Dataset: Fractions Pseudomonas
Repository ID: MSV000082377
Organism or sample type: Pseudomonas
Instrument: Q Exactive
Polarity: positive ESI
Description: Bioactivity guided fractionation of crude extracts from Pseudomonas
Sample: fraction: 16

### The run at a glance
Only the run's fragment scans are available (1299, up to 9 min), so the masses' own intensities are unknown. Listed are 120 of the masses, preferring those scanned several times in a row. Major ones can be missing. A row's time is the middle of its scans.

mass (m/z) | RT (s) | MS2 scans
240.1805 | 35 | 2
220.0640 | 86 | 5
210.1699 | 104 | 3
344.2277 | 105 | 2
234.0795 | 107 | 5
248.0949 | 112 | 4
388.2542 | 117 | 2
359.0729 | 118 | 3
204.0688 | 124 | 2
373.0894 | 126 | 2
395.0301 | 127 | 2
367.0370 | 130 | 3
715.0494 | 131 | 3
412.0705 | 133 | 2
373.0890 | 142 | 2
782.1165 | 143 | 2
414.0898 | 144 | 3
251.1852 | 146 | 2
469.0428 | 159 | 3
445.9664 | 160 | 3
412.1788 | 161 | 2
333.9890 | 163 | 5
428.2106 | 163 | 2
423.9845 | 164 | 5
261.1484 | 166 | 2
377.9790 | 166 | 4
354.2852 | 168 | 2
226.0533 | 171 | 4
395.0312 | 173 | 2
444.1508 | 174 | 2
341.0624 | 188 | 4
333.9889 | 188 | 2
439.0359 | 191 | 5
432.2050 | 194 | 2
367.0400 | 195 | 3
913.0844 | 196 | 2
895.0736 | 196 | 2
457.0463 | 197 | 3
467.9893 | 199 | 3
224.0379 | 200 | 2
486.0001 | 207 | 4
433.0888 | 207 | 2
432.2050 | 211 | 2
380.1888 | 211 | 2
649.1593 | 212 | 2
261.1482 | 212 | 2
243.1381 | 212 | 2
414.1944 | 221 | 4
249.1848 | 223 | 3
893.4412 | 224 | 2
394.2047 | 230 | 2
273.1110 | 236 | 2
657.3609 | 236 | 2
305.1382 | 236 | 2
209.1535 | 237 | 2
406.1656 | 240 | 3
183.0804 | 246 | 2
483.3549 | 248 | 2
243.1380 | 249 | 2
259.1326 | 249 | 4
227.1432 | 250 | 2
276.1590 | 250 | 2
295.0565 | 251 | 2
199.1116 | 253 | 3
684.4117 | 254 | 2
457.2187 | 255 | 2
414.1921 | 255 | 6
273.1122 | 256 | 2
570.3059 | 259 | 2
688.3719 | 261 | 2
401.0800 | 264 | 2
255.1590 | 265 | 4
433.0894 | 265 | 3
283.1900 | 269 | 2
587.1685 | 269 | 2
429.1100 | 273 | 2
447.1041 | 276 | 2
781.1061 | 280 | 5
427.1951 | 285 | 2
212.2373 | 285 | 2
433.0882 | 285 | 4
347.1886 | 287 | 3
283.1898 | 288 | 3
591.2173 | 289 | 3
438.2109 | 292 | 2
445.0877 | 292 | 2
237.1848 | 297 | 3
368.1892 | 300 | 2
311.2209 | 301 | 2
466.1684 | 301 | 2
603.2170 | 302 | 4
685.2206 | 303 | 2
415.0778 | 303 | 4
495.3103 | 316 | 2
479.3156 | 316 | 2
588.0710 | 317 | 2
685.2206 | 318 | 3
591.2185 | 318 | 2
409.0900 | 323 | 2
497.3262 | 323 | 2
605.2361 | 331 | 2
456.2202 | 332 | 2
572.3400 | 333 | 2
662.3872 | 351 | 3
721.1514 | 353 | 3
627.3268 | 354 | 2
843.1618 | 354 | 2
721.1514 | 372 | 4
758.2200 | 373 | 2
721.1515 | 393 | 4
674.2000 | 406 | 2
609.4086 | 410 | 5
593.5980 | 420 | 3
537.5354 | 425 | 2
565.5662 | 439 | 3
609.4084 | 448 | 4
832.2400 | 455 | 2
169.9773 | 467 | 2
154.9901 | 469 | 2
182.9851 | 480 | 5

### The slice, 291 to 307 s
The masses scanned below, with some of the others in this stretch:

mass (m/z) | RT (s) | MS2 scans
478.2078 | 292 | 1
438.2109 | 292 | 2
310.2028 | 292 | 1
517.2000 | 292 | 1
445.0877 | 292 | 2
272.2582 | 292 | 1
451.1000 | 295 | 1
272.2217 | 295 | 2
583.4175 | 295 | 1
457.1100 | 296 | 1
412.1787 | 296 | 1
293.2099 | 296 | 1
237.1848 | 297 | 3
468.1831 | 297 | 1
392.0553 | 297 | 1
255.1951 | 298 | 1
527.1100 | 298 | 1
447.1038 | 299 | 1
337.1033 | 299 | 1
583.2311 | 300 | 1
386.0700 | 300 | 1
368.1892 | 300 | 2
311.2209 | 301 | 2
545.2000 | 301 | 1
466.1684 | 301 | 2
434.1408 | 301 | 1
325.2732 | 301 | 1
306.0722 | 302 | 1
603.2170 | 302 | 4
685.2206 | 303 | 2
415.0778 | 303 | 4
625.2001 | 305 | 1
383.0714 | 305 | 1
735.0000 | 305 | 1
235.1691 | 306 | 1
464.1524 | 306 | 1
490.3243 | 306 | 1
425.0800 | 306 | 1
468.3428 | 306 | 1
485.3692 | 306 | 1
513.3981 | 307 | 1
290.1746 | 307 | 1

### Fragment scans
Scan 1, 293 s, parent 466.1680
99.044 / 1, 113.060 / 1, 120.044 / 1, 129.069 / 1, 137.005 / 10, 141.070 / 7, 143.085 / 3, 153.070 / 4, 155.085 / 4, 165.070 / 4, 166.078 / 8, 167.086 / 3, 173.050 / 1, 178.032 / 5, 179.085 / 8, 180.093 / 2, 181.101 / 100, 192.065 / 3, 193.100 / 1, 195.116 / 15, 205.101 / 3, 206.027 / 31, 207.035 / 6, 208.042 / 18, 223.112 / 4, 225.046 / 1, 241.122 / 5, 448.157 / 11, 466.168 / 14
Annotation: Precursor ion composition C26H28NO5S+; no structure assigned.
Annotated peaks:
137.005: C7H5OS+
141.070: C11H9+
155.085: C12H11+
178.032: C9H8NOS+
179.085: C14H11+
181.101: C14H13+
195.116: C15H15+
206.027: C10H8NO2S+
208.042: C10H10NO2S+
241.122: C16H17O2+
448.157: C26H26NO4S+ (loss of H2O)
466.168: precursor

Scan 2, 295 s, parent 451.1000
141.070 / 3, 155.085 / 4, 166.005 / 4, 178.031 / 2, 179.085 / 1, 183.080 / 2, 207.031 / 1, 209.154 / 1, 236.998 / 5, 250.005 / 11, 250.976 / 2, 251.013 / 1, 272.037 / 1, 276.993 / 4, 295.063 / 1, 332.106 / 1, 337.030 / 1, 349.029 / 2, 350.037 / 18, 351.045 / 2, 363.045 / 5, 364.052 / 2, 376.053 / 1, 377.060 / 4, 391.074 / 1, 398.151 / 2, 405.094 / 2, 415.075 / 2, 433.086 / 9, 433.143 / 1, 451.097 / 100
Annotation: Best ion formula, uncertain: C20H23N2O6S2+. Another ion of the same compound would help confirm this.

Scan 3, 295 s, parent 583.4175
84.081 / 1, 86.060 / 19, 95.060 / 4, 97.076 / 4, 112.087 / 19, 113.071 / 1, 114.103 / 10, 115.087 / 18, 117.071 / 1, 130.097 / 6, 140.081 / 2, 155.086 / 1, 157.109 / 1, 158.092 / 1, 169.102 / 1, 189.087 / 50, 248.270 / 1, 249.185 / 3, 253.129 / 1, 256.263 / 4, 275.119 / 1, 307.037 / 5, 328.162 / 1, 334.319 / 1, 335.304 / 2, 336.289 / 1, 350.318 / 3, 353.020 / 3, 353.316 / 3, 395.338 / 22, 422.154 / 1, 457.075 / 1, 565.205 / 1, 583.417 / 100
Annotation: Best ion formula, uncertain: C29H55N6O6+. (p = 0.63).
Annotated peaks:
86.060: C4H8NO+
95.060: C5H7N2+
97.076: C5H9N2+
112.087: C5H10N3+
114.103: C5H12N3+
115.087: C5H11N2O+
130.097: C5H12N3O+
140.081: C6H10N3O+
189.087: C7H13N2O4+
249.185: C16H25O2+
256.263: C16H34NO+
335.304: C21H39N2O+
353.316: C21H41N2O2+
395.338: C22H43N4O2+
583.417: precursor

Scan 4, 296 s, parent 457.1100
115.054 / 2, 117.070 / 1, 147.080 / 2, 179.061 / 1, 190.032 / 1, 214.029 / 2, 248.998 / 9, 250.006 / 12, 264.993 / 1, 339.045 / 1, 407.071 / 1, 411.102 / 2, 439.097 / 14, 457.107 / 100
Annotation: Fragments with one fitting formula: 117.070 C9H9+, 115.054 C9H7+. Formula candidates: C19H20ClF2N4O5+ 0.09.

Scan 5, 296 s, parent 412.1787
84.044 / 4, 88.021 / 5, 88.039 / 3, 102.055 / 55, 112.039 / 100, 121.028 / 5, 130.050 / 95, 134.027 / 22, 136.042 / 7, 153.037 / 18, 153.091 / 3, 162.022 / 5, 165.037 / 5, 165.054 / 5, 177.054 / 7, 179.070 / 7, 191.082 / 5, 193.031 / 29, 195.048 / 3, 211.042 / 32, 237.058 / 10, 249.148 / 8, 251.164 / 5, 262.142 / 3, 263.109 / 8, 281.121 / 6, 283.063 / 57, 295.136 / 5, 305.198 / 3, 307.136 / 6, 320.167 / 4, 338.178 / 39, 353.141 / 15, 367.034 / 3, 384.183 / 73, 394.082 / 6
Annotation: Ion formula C20H30NO6S+; adduct and structure open. (p = 0.99).
Annotated peaks:
88.021: C3H6NS+
102.055: C4H8NO2+
112.039: C5H6NO2+
121.028: C7H5O2+
130.050: C5H8NO3+
134.027: C4H8NO2S+
136.042: C4H10NO2S+
153.037: C8H9OS+
162.022: C5H8NO3S+
165.037: C9H9OS+
165.054: C9H9O3+
177.054: C10H9O3+
179.070: C10H11O3+
193.031: C10H9O2S+
211.042: C10H11O3S+
237.058: C12H13O3S+
249.148: C15H21O3+
251.164: C15H23O3+
263.109: C15H19O2S+
281.121: C15H21O3S+
283.063: C13H15O5S+
295.136: C16H23O3S+
307.136: C17H23O3S+
338.178: C18H28NO3S+ (loss of C2H2O3)
353.141: C18H25O5S+ (loss of C2H5NO)
384.183: C19H30NO5S+ (loss of CO)

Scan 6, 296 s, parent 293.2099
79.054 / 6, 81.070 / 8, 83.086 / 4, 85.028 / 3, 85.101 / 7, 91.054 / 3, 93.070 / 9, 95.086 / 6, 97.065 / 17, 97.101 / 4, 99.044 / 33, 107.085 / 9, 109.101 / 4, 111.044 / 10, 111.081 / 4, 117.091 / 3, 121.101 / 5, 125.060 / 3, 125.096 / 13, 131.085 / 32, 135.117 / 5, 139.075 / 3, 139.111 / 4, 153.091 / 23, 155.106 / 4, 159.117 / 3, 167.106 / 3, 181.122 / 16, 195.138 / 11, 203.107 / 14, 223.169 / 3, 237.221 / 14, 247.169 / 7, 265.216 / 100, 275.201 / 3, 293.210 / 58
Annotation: Ion formula C18H29O3+; adduct and structure open. (p = 0.97).
Annotated peaks:
79.054: C6H7+
81.070: C6H9+
83.086: C6H11+
85.101: C6H13+
93.070: C7H9+
95.086: C7H11+
97.065: C6H9O+
99.044: C5H7O2+
107.085: C8H11+
109.101: C8H13+
111.044: C6H7O2+
111.081: C7H11O+
121.101: C9H13+
125.096: C8H13O+
131.085: C10H11+
135.117: C10H15+
153.091: C9H13O2+
155.106: C9H15O2+
181.122: C11H17O2+
195.138: C12H19O2+ (loss of C6H10O)
237.221: C16H29O+ (loss of C2O2)
247.169: C16H23O2+ (loss of C2H6O)
265.216: C17H29O2+ (loss of CO)
293.210: precursor

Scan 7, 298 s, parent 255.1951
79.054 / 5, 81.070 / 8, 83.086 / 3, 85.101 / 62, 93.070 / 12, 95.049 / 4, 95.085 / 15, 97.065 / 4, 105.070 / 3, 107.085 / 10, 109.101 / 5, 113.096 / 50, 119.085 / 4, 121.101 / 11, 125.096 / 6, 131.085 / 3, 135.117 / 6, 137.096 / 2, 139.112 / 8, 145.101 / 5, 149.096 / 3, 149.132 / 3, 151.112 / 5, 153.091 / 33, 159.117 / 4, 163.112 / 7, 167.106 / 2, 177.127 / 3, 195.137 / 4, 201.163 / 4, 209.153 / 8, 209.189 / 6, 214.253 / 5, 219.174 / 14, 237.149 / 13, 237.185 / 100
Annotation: Ion formula C15H27O3+; adduct and structure open. (p = 0.99).
Annotated peaks:
79.054: C6H7+
81.070: C6H9+
85.101: C6H13+
93.070: C7H9+
95.085: C7H11+
107.085: C8H11+
109.101: C8H13+
113.096: C7H13O+
119.085: C9H11+
121.101: C9H13+
125.096: C8H13O+
135.117: C10H15+
139.112: C9H15O+
151.112: C10H15O+
153.091: C9H13O2+
159.117: C12H15+
195.137: C12H19O2+ (loss of C3H8O)
201.163: C15H21+ (loss of 3 H2O)
209.153: C13H21O2+ (loss of C2H6O)
209.189: C14H25O+ (loss of CH2O2)
219.174: C15H23O+ (loss of 2 H2O)
237.185: C15H25O2+ (loss of H2O)

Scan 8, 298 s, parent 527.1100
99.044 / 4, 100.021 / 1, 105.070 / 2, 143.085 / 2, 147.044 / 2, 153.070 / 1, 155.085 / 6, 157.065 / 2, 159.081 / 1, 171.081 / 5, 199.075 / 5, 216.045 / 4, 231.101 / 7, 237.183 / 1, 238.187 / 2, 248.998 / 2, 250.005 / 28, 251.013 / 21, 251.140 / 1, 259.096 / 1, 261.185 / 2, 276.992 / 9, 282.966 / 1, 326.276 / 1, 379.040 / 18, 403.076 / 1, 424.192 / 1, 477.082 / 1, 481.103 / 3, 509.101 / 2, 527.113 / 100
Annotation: Fragments with one fitting formula: 155.085 C12H11+, 143.085 C11H11+, 105.070 C8H9+, 99.044 C5H7O2+.

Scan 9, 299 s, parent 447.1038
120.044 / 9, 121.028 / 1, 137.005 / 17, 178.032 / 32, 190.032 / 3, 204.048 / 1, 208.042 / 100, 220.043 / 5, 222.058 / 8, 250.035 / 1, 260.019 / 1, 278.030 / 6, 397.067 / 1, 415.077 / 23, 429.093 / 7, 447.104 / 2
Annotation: Ion C21H23N2O5S2+, likely [M+H]+ of C21H22N2O5S2; structure open. (p = 0.99).
Annotated peaks:
120.044: C7H6NO+
137.005: C7H5OS+
178.032: C9H8NOS+
208.042: C10H10NO2S+
220.043: C11H10NO2S+
222.058: C11H12NO2S+
278.030: C13H12NO2S2+
415.077: C20H19N2O4S2+ (loss of CH4O)
429.093: C21H21N2O4S2+ (loss of H2O)
447.104: precursor

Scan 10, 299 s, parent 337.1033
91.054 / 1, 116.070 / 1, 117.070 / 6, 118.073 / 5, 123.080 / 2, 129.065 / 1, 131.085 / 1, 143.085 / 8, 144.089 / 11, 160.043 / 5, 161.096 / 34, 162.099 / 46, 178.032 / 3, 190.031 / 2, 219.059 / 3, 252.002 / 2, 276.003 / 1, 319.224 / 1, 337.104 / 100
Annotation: Formula candidates: C15H17N2O7+ 0.79. If right, neutral C15H16N2O7, [M+H]+. Under C15H17N2O7+: assigned ions: 161.096 C11H13O+, 143.085 C11H11+, 117.070 C9H9+.

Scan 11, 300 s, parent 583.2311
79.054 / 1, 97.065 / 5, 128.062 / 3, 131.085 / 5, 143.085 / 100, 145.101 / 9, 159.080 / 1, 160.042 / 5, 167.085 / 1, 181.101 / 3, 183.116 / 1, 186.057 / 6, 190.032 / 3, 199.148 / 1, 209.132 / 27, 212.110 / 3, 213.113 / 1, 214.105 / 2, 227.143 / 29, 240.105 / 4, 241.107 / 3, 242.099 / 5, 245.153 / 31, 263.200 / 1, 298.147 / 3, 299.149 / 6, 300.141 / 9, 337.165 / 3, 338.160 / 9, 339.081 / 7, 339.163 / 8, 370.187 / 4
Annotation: Fragments with one fitting formula: 145.101 C11H13+, 143.085 C11H11+, 131.085 C10H11+.

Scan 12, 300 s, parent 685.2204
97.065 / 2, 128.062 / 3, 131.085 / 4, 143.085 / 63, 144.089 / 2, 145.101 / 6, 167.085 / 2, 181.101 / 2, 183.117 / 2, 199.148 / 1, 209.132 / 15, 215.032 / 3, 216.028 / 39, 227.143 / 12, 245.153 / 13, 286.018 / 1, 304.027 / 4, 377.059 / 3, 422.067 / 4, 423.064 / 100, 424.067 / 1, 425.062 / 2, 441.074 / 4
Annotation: Fragments with one fitting formula: 145.101 C11H13+, 143.085 C11H11+. Formula candidates: C28H37N4O16+ 0.18.

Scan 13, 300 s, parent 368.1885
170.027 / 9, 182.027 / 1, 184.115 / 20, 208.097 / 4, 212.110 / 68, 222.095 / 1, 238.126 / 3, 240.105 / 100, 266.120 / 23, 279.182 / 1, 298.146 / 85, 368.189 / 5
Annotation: Ion C19H30NO4S+, likely [M+H]+ of C19H29NO4S; structure open. (p = 0.78). Class: Organooxygen compounds.
Annotated peaks:
170.027: C7H8NO2S+
184.115: C10H18NS+
212.110: C11H18NOS+
240.105: C12H18NO2S+
266.120: C14H20NO2S+
298.146: C15H24NO3S+ (loss of C4H6O)
368.189: precursor

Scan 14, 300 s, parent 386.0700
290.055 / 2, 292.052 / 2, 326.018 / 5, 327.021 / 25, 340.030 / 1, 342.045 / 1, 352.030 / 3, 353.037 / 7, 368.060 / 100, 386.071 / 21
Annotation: Formula candidates: C21H18Cl2NO2+ 0.51. If right, neutral C21H17Cl2NO2, [M+H]+.

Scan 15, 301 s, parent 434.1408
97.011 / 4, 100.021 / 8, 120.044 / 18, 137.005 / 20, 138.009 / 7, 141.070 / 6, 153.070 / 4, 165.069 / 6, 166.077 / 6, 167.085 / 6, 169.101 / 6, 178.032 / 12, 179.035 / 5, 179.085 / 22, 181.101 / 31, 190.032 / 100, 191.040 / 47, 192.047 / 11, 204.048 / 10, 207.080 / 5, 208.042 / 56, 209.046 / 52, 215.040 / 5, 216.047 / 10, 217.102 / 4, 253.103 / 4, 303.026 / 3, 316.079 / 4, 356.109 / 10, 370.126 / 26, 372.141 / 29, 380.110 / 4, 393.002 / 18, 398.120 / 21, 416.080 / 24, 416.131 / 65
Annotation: Precursor loses 2 H2O to 398.120, CH2O2 + H2O to 370.126. Fragments with one fitting formula: 169.101 C13H13+, 141.070 C11H9+. Formula candidates: C17H28N3O6S2+ 0.34.

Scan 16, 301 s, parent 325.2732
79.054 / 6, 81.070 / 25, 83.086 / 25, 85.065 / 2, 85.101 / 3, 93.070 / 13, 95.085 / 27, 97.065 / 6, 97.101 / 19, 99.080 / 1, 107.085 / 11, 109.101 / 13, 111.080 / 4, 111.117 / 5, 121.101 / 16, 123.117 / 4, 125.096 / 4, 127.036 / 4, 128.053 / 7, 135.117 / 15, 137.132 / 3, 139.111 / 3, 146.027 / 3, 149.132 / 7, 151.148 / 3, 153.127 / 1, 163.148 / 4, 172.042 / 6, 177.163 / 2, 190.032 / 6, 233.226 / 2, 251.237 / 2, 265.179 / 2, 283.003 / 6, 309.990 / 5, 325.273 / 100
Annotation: Ion C20H37O3+, likely [M+H-H2O]+ of C20H38O4; structure open. (p = 0.87). Class: Glycerolipids.
Annotated peaks:
79.054: C6H7+
81.070: C6H9+
83.086: C6H11+
85.065: C5H9O+
85.101: C6H13+
93.070: C7H9+
95.085: C7H11+
97.065: C6H9O+
97.101: C7H13+
99.080: C6H11O+
107.085: C8H11+
109.101: C8H13+
111.080: C7H11O+
111.117: C8H15+
121.101: C9H13+
123.117: C9H15+
125.096: C8H13O+
135.117: C10H15+
137.132: C10H17+
139.111: C9H15O+
149.132: C11H17+
151.148: C11H19+
153.127: C10H17O+
163.148: C12H19+
177.163: C13H21+
233.226: C17H29+ (loss of C3H8O3)
251.237: C17H31O+ (loss of C3H6O2)
325.273: precursor

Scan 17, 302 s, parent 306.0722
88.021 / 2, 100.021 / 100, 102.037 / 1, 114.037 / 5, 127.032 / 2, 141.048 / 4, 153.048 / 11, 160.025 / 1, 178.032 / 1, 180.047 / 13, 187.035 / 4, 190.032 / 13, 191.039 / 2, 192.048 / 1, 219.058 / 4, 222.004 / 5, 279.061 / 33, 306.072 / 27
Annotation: Ion C14H16N3OS2+, likely [M+H]+ of C14H15N3OS2; structure open. (p = 0.74).
Annotated peaks:
100.021: C4H6NS+
114.037: C5H8NS+
153.048: C7H9N2S+
180.047: C9H10NOS+
190.032: C10H8NOS+
222.004: C10H8NOS2+ (loss of C4H8N2)
279.061: C13H15N2OS2+ (loss of HCN)
306.072: precursor
Chance of each structure for C14H15N3OS2 [M+H]+:
CN1C(C#N)CSC1C1CSC(c2ccccc2O)=N1 (in silico), p=16%
something else, p=84%

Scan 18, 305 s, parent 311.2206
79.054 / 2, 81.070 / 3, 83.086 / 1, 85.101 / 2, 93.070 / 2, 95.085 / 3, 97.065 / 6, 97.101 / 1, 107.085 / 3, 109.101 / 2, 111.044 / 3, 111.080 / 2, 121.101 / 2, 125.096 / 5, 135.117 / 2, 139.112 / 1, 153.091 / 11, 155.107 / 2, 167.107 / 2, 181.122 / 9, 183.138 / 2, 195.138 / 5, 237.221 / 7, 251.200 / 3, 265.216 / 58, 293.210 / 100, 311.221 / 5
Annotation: Ion formula C18H31O4+; adduct and structure open. (p = 1.00).
Annotated peaks:
97.065: C6H9O+
125.096: C8H13O+
153.091: C9H13O2+
181.122: C11H17O2+
195.138: C12H19O2+
237.221: C16H29O+ (loss of C2H2O3)
265.216: C17H29O2+ (loss of CH2O2)
293.210: C18H29O3+ (loss of H2O)
311.221: precursor

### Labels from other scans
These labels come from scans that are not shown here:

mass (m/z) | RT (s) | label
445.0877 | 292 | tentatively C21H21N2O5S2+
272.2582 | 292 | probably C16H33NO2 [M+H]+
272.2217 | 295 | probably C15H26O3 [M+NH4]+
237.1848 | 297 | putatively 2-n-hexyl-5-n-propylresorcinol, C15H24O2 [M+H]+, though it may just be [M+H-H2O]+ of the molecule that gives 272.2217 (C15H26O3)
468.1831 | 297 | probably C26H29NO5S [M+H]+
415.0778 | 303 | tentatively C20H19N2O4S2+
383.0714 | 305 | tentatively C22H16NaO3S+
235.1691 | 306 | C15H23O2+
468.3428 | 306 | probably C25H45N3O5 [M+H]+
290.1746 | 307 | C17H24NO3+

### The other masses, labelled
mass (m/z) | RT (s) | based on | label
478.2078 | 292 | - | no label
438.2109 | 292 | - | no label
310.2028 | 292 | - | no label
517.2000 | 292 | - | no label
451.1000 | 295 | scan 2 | tentatively C20H23N2O6S2+
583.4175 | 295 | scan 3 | tentatively C29H55N6O6+
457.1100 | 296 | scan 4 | no label
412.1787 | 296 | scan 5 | C20H30NO6S+
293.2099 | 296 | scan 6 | C18H29O3+
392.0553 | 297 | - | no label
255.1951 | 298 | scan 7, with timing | probably [M+H]+ of the molecule that gives 272.2217 (C15H26O3)
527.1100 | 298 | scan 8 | no label
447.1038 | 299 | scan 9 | probably C21H22N2O5S2 [M+H]+
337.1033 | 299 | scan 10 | no label
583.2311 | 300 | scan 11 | no label
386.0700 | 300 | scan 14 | no label
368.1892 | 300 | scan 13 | probably C19H29NO4S [M+H]+
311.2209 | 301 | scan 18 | C18H31O4+
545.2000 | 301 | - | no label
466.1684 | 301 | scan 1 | C26H28NO5S+
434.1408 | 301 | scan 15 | no label
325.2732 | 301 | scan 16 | probably C20H38O4 [M+H-H2O]+
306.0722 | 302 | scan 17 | probably C14H15N3OS2 [M+H]+
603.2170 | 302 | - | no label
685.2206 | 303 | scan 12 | no label
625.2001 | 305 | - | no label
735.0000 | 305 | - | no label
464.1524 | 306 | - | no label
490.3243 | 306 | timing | probably [M+Na]+ of the molecule that gives 468.3428 (C25H45N3O5)
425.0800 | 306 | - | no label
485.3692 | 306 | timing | probably [M+NH4]+ of the molecule that gives 468.3428 (C25H45N3O5)
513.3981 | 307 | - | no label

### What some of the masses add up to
- At 295 s, 2 masses probably come from one molecule, C15H26O3: 272.2217 [M+NH4]+ and 255.1951 [M+H]+.
- At 306 s, 3 masses probably come from one molecule, C25H45N3O5: 468.3428 [M+H]+, 490.3243 [M+Na]+ and 485.3692 [M+NH4]+.